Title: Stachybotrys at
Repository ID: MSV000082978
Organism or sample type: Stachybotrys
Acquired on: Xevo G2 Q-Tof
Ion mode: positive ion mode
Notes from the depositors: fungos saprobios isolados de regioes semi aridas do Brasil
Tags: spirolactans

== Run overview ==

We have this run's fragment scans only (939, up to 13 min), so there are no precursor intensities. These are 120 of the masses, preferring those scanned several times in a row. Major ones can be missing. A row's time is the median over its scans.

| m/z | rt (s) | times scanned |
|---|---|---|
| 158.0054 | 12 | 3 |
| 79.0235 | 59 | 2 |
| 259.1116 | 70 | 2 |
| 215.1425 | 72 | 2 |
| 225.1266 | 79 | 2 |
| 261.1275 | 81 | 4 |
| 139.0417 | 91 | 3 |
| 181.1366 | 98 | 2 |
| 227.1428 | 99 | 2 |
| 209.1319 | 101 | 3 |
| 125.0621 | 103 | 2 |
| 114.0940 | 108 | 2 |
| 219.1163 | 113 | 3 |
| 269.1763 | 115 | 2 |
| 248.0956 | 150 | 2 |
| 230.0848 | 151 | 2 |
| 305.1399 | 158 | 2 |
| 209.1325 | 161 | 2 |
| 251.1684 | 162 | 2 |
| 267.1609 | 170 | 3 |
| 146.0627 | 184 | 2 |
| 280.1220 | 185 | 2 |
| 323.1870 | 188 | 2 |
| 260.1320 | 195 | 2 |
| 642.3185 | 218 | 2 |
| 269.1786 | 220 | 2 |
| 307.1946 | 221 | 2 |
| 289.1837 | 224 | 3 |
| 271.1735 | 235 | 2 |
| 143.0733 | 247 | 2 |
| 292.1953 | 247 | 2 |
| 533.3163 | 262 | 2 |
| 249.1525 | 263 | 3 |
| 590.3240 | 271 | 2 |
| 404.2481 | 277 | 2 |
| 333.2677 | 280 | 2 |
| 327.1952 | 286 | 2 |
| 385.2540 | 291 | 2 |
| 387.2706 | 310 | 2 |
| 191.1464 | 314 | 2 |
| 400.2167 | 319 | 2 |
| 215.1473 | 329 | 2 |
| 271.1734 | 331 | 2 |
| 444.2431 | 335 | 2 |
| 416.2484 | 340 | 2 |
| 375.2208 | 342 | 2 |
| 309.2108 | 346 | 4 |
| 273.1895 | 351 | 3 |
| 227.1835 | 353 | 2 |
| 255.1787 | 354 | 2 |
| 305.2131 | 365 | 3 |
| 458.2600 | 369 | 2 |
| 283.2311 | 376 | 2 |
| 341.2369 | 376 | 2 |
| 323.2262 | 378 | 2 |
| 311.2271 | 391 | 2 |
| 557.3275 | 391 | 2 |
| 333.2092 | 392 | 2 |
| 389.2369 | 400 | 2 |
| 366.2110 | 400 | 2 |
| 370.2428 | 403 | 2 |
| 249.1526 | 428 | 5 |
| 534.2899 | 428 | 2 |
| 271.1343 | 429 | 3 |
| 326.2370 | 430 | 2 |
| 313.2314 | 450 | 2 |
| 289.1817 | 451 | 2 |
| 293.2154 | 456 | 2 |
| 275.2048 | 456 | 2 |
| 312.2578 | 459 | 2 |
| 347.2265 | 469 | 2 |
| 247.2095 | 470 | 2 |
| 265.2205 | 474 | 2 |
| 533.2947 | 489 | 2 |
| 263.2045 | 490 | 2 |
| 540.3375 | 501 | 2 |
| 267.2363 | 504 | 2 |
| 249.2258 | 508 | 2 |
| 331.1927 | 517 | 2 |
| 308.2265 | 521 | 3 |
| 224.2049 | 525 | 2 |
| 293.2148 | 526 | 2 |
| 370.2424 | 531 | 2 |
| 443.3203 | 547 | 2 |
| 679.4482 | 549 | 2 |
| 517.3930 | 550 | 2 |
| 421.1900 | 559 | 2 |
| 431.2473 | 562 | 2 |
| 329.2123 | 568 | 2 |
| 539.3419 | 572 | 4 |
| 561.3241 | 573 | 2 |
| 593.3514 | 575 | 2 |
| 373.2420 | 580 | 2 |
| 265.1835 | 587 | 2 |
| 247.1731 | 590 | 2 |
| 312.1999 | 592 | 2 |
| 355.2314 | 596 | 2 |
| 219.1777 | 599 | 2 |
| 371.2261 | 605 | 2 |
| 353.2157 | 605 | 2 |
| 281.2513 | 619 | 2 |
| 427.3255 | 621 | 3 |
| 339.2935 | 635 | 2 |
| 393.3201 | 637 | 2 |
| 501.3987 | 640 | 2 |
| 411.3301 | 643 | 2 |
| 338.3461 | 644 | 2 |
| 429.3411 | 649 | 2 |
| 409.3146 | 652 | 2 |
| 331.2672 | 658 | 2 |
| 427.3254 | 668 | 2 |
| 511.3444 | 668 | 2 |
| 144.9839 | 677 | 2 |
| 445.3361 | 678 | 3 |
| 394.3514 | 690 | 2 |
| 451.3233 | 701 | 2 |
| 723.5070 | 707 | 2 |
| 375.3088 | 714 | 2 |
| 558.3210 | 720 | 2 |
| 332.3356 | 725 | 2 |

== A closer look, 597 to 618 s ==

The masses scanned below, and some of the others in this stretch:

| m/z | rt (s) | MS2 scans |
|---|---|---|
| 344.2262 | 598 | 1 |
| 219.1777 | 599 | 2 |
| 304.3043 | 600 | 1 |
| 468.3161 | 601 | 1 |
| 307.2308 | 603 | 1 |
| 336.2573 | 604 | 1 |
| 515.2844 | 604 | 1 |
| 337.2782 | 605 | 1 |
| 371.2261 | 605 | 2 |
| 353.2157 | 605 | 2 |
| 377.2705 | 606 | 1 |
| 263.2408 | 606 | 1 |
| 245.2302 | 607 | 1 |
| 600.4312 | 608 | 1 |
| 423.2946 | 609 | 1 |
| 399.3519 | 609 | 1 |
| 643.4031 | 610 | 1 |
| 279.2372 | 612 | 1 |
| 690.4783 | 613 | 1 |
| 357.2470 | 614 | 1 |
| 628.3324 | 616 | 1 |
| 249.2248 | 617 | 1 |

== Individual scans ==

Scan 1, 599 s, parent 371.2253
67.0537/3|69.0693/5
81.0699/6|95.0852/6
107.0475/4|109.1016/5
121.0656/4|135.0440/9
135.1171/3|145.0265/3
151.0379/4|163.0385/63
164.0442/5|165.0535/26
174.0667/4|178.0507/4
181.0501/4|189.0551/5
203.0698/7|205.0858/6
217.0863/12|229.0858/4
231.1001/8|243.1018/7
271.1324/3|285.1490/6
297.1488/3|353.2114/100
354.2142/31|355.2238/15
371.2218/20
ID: Ion formula C23H31O4+; adduct and structure open.
Annotated peaks: 371.2218 precursor; 353.2114 C23H29O3+ loss of H2O; 285.1490 C18H21O3+ loss of C5H10O; 243.1018 C15H15O3+; 231.1001 C14H15O3+; 217.0863 C13H13O3+; 205.0858 C12H13O3+; 203.0698 C12H11O3+; 189.0551 C11H9O3+; 181.0501 C9H9O4+; 165.0535 C9H9O3+; 163.0385 C9H7O3+; 135.0440 C8H7O2+; 121.0656 C8H9O+; 109.1016 C8H13+; 95.0852 C7H11+; 81.0699 C6H9+; 69.0693 C5H9+
Ranked candidates: Daurichromenic acid, CC(C)=CCCC(C)=CCCC1(C)C=Cc2c(cc(C)c(C(=O)O)c2O)O1 as [M+H]+ 0.10; CC(C)=CCCC(C)=CCCC1(C)Oc2c(C=O)c(CO)cc(O)c2CC1O as [M+H-H2O]+ 0.10; other 0.80

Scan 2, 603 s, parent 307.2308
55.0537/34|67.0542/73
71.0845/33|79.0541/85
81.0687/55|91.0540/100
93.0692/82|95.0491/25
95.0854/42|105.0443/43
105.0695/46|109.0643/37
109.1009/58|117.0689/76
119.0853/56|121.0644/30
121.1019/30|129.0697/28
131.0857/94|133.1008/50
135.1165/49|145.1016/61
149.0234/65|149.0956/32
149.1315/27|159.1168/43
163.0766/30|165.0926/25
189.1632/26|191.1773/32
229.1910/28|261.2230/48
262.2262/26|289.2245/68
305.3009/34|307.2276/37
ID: Ion formula C19H31O3+; adduct and structure open.
Annotated peaks: 307.2276 precursor; 189.1632 C14H21+; 159.1168 C12H15+; 149.1315 C11H17+; 149.0956 C10H13O+; 145.1016 C11H13+; 135.1165 C10H15+; 133.1008 C10H13+; 131.0857 C10H11+; 129.0697 C10H9+; 121.1019 C9H13+; 121.0644 C8H9O+; 119.0853 C9H11+; 117.0689 C9H9+; 109.1009 C8H13+; 109.0643 C7H9O+; 105.0695 C8H9+; 95.0854 C7H11+; 95.0491 C6H7O+; 93.0692 C7H9+; 91.0540 C7H7+; 81.0687 C6H9+; 79.0541 C6H7+; 71.0845 C5H11+; 67.0542 C5H7+; 55.0537 C4H7+
Ranked candidates for C19H30O3 [M+H]+: Oxandrolone, CC12COC(=O)CC1CCC1C2CCC2(C)C1CCC2(C)O 0.15; other 0.85

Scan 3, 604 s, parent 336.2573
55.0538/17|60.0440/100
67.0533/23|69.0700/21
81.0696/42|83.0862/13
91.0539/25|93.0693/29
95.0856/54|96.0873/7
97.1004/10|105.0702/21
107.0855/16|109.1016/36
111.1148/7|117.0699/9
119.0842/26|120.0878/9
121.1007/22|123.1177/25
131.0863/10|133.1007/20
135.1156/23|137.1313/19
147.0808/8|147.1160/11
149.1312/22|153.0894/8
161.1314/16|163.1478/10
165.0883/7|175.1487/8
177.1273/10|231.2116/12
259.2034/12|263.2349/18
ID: C20H34NO3+; most likely C20H33NO3 as [M+H]+. No structure assigned.
Annotated peaks: 263.2349 C18H31O+ loss of C2H3NO2; 259.2034 C18H27O+ loss of C2H7NO2; 231.2116 C17H27+; 177.1273 C12H17O+; 175.1487 C13H19+; 163.1478 C12H19+; 161.1314 C12H17+; 149.1312 C11H17+; 147.1160 C11H15+; 147.0808 C10H11O+; 137.1313 C10H17+; 135.1156 C10H15+; 133.1007 C10H13+; 131.0863 C10H11+; 121.1007 C9H13+; 119.0842 C9H11+; 117.0699 C9H9+; 109.1016 C8H13+; 107.0855 C8H11+; 105.0702 C8H9+; 97.1004 C7H13+; 95.0856 C7H11+; 93.0693 C7H9+; 91.0539 C7H7+; 83.0862 C6H11+; 81.0696 C6H9+; 69.0700 C5H9+; 67.0533 C5H7+; 60.0440 C2H6NO+; 55.0538 C4H7+

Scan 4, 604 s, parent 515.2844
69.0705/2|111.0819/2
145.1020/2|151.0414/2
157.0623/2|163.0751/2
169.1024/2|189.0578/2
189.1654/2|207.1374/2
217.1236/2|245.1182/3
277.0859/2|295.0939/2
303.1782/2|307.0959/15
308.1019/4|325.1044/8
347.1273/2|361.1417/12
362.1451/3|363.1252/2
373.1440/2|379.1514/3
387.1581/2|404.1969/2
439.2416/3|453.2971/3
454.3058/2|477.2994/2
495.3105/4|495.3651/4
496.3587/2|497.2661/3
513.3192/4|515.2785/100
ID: Neutral losses: H2O to 497.2661. Low-mass fragments fit 145.1020 C11H13+, 69.0705 C5H9+.

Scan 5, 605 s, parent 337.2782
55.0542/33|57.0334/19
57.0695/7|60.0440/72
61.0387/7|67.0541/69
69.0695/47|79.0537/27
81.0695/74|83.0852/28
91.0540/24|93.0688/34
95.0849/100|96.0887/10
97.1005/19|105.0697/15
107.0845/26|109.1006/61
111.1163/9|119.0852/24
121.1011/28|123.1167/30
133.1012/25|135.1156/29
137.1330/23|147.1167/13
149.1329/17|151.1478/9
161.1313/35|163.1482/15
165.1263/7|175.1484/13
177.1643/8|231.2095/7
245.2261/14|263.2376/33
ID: A weak lead: MG 18:2, C21H38O4, [M+H-H2O]+.
Annotated peaks: 263.2376 C18H31O+ loss of C3H6O2; 245.2261 C18H29+ loss of C3H8O3; 231.2095 C17H27+; 177.1643 C13H21+; 175.1484 C13H19+; 165.1263 C11H17O+; 163.1482 C12H19+; 161.1313 C12H17+; 151.1478 C11H19+; 149.1329 C11H17+; 147.1167 C11H15+; 137.1330 C10H17+; 135.1156 C10H15+; 133.1012 C10H13+; 123.1167 C9H15+; 121.1011 C9H13+; 119.0852 C9H11+; 111.1163 C8H15+; 109.1006 C8H13+; 107.0845 C8H11+; 105.0697 C8H9+; 97.1005 C7H13+; 95.0849 C7H11+; 93.0688 C7H9+; 91.0540 C7H7+; 83.0852 C6H11+; 81.0695 C6H9+; 79.0537 C6H7+; 69.0695 C5H9+; 67.0541 C5H7+; 57.0695 C4H9+; 57.0334 C3H5O+; 55.0542 C4H7+

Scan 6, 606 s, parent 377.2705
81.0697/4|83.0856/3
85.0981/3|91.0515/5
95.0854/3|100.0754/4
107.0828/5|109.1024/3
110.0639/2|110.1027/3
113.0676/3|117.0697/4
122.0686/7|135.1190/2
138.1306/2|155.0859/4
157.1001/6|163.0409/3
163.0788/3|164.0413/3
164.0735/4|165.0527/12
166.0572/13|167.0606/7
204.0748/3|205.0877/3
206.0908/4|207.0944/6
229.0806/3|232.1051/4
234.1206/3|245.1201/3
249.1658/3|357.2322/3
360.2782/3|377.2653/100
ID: Tentative composition C21H38NaO4+. This ion alone may not settle the call.

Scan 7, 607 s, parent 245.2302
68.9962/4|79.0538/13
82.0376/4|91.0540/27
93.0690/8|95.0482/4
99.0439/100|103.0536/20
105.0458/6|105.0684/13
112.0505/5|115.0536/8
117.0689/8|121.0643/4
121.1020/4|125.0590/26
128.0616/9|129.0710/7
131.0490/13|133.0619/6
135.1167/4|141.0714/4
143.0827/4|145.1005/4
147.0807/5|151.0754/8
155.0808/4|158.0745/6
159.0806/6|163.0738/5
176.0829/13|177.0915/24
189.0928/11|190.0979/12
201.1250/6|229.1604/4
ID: Unassigned.

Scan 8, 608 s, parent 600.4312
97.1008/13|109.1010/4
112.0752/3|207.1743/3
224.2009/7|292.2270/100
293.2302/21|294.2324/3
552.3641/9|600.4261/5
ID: Candidate ion formulas, none certain: C36H58NO6+, score 0.58. If C36H58NO6+: peaks explained: 552.3641 C34H50NO5+, 292.2270 C18H30NO2+, 224.2009 C14H26NO+, 109.1010 C8H13+, 97.1008 C7H13+.

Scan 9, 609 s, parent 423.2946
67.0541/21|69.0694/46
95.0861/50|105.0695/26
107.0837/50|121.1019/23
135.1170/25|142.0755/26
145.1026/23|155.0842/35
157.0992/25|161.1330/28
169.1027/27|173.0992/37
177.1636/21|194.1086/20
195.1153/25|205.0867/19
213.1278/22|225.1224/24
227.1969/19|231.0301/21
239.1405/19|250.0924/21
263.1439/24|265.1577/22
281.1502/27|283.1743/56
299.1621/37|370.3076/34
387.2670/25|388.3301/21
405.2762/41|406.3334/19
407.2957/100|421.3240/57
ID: Tentative composition C28H39O3+.

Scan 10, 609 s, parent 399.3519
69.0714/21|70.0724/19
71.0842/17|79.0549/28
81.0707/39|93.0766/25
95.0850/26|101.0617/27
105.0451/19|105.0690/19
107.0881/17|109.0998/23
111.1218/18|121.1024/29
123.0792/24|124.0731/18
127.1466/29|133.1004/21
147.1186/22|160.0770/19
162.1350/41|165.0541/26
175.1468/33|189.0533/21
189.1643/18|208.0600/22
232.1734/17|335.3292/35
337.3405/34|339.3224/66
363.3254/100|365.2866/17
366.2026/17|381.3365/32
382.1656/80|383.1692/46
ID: Tentative composition C24H47O4+.

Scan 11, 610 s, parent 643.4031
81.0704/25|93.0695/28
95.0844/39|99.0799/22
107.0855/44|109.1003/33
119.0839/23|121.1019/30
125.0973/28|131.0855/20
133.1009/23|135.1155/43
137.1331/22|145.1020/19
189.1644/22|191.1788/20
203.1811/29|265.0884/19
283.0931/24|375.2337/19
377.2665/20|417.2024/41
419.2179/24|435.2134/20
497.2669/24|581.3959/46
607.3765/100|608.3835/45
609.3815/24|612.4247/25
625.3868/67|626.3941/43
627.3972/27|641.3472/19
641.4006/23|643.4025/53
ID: Neutral losses: H2O to 625.3868, 2 H2O to 607.3765. Low-mass fragments fit 145.1020 C11H13+, 137.1331 C10H17+, 133.1009 C10H13+, 131.0855 C10H11+, 121.1019 C9H13+, 109.1003 C8H13+, 107.0855 C8H11+, 93.0695 C7H9+, 81.0704 C6H9+. Candidate ion formulas, none certain: C34H60O9P+, score 0.19.

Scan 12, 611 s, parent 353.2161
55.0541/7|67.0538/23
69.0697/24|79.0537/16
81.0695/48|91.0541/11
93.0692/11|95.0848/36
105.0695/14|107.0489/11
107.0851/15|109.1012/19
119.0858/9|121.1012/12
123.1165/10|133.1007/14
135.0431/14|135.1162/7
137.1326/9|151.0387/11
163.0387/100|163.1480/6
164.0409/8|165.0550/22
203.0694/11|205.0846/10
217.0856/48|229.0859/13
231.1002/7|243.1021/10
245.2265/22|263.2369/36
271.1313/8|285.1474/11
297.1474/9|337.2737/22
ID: Tentative composition C23H29O3+. This ion alone may not settle the call.
Annotated peaks: 297.1474 C19H21O3+ loss of C4H8; 285.1474 C18H21O3+ loss of C5H8; 271.1313 C17H19O3+ loss of C6H10; 243.1021 C15H15O3+; 231.1002 C14H15O3+; 229.0859 C14H13O3+; 217.0856 C13H13O3+; 205.0846 C12H13O3+; 203.0694 C12H11O3+; 165.0550 C9H9O3+; 163.1480 C12H19+; 163.0387 C9H7O3+; 151.0387 C8H7O3+; 137.1326 C10H17+; 135.1162 C10H15+; 135.0431 C8H7O2+; 133.1007 C10H13+; 123.1165 C9H15+; 121.1012 C9H13+; 119.0858 C9H11+; 109.1012 C8H13+; 107.0851 C8H11+; 107.0489 C7H7O+; 105.0695 C8H9+; 95.0848 C7H11+; 93.0692 C7H9+; 91.0541 C7H7+; 81.0695 C6H9+; 79.0537 C6H7+; 69.0697 C5H9+; 67.0538 C5H7+; 55.0541 C4H7+

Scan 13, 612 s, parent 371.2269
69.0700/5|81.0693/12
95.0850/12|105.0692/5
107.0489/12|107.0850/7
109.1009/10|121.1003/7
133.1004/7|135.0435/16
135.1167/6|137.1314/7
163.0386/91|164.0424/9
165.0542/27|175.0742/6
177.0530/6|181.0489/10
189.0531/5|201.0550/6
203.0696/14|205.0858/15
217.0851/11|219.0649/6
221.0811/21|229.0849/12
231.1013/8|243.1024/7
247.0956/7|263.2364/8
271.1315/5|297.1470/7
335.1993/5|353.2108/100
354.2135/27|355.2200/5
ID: Ion formula C23H31O4+; adduct and structure open.
Annotated peaks: 353.2108 C23H29O3+ loss of H2O; 335.1993 C23H27O2+ loss of 2 H2O; 297.1470 C19H21O3+ loss of C4H10O; 271.1315 C17H19O3+; 247.0956 C14H15O4+; 243.1024 C15H15O3+; 231.1013 C14H15O3+; 229.0849 C14H13O3+; 221.0811 C12H13O4+; 219.0649 C12H11O4+; 217.0851 C13H13O3+; 205.0858 C12H13O3+; 203.0696 C12H11O3+; 201.0550 C12H9O3+; 189.0531 C11H9O3+; 181.0489 C9H9O4+; 175.0742 C11H11O2+; 165.0542 C9H9O3+; 163.0386 C9H7O3+; 137.1314 C10H17+; 135.1167 C10H15+; 135.0435 C8H7O2+; 133.1004 C10H13+; 121.1003 C9H13+; 109.1009 C8H13+; 107.0850 C8H11+; 107.0489 C7H7O+; 105.0692 C8H9+; 95.0850 C7H11+; 81.0693 C6H9+; 69.0700 C5H9+
Ranked candidates: Daurichromenic acid, CC(C)=CCCC(C)=CCCC1(C)C=Cc2c(cc(C)c(C(=O)O)c2O)O1 as [M+H]+ 0.10; CC(C)=CCCC(C)=CCCC1(C)Oc2c(C=O)c(CO)cc(O)c2CC1O as [M+H-H2O]+ 0.10; other 0.80

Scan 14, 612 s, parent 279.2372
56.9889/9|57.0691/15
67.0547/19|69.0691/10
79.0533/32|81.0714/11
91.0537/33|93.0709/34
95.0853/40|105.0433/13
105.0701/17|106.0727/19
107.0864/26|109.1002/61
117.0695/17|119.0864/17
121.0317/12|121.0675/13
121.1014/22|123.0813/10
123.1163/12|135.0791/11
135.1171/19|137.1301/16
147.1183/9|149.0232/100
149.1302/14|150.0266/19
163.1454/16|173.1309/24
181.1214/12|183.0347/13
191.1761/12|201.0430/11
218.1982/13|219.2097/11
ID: Low-mass fragments fit 69.0691 C5H9+, 67.0547 C5H7+, 57.0691 C4H9+.

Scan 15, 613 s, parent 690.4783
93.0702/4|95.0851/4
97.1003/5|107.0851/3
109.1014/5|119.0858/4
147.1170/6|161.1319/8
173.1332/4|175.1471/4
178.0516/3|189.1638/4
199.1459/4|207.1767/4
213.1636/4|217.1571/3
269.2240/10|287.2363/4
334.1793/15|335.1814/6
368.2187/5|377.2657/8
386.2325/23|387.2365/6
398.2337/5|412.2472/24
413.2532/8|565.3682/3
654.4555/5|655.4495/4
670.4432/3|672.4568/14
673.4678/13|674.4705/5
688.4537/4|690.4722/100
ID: Neutral losses: H2O to 672.4568. Low-mass fragments fit 173.1332 C13H17+, 161.1319 C12H17+, 147.1170 C11H15+, 119.0858 C9H11+, 109.1014 C8H13+, 107.0851 C8H11+, 97.1003 C7H13+, 95.0851 C7H11+, 93.0702 C7H9+.

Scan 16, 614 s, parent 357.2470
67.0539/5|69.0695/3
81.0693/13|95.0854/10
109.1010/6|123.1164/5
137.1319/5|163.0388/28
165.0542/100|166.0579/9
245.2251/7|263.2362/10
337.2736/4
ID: C23H33O3+; most likely C23H32O3 as [M+H]+. No structure assigned.
Annotated peaks: 245.2251 C18H29+; 165.0542 C9H9O3+; 163.0388 C9H7O3+; 137.1319 C10H17+; 123.1164 C9H15+; 109.1010 C8H13+; 95.0854 C7H11+; 81.0693 C6H9+; 67.0539 C5H7+
Ranked candidates for C23H32O3 [M+H]+: CC(C)=CCCC(C)=CCCC(C)=CCc1c(O)cc(C)c(C=O)c1O 0.09; 1-Formylneogrifolin, CC(C)=CCCC(C)=CCCC(C)=CCc1c(C)c(C=O)cc(O)c1O 0.05; other 0.86

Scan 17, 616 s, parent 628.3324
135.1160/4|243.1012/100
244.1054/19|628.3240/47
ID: Candidate ion formulas, none certain: C31H51NO10P+, score 0.14.

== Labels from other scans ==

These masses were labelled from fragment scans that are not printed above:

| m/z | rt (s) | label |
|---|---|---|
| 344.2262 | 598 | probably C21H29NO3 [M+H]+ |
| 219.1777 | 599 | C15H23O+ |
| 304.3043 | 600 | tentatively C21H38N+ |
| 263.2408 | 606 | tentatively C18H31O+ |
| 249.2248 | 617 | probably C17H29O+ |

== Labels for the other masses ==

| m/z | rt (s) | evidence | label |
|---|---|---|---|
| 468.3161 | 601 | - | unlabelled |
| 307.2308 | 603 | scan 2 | C19H31O3+ |
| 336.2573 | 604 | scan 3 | probably C20H33NO3 [M+H]+ |
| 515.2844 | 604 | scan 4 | unlabelled |
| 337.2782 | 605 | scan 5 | tentatively MG 18:2, C21H38O4 [M+H-H2O]+ |
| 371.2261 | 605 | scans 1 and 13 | C23H31O4+ |
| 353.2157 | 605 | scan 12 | tentatively C23H29O3+ |
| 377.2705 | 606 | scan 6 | tentatively C21H38NaO4+ |
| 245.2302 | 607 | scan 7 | unlabelled |
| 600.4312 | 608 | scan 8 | unlabelled |
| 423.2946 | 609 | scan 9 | tentatively C28H39O3+ |
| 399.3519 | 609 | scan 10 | tentatively C24H47O4+ |
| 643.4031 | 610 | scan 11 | unlabelled |
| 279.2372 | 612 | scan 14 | unlabelled |
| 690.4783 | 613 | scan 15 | unlabelled |
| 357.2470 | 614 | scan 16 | probably C23H32O3 [M+H]+ |
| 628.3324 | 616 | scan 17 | unlabelled |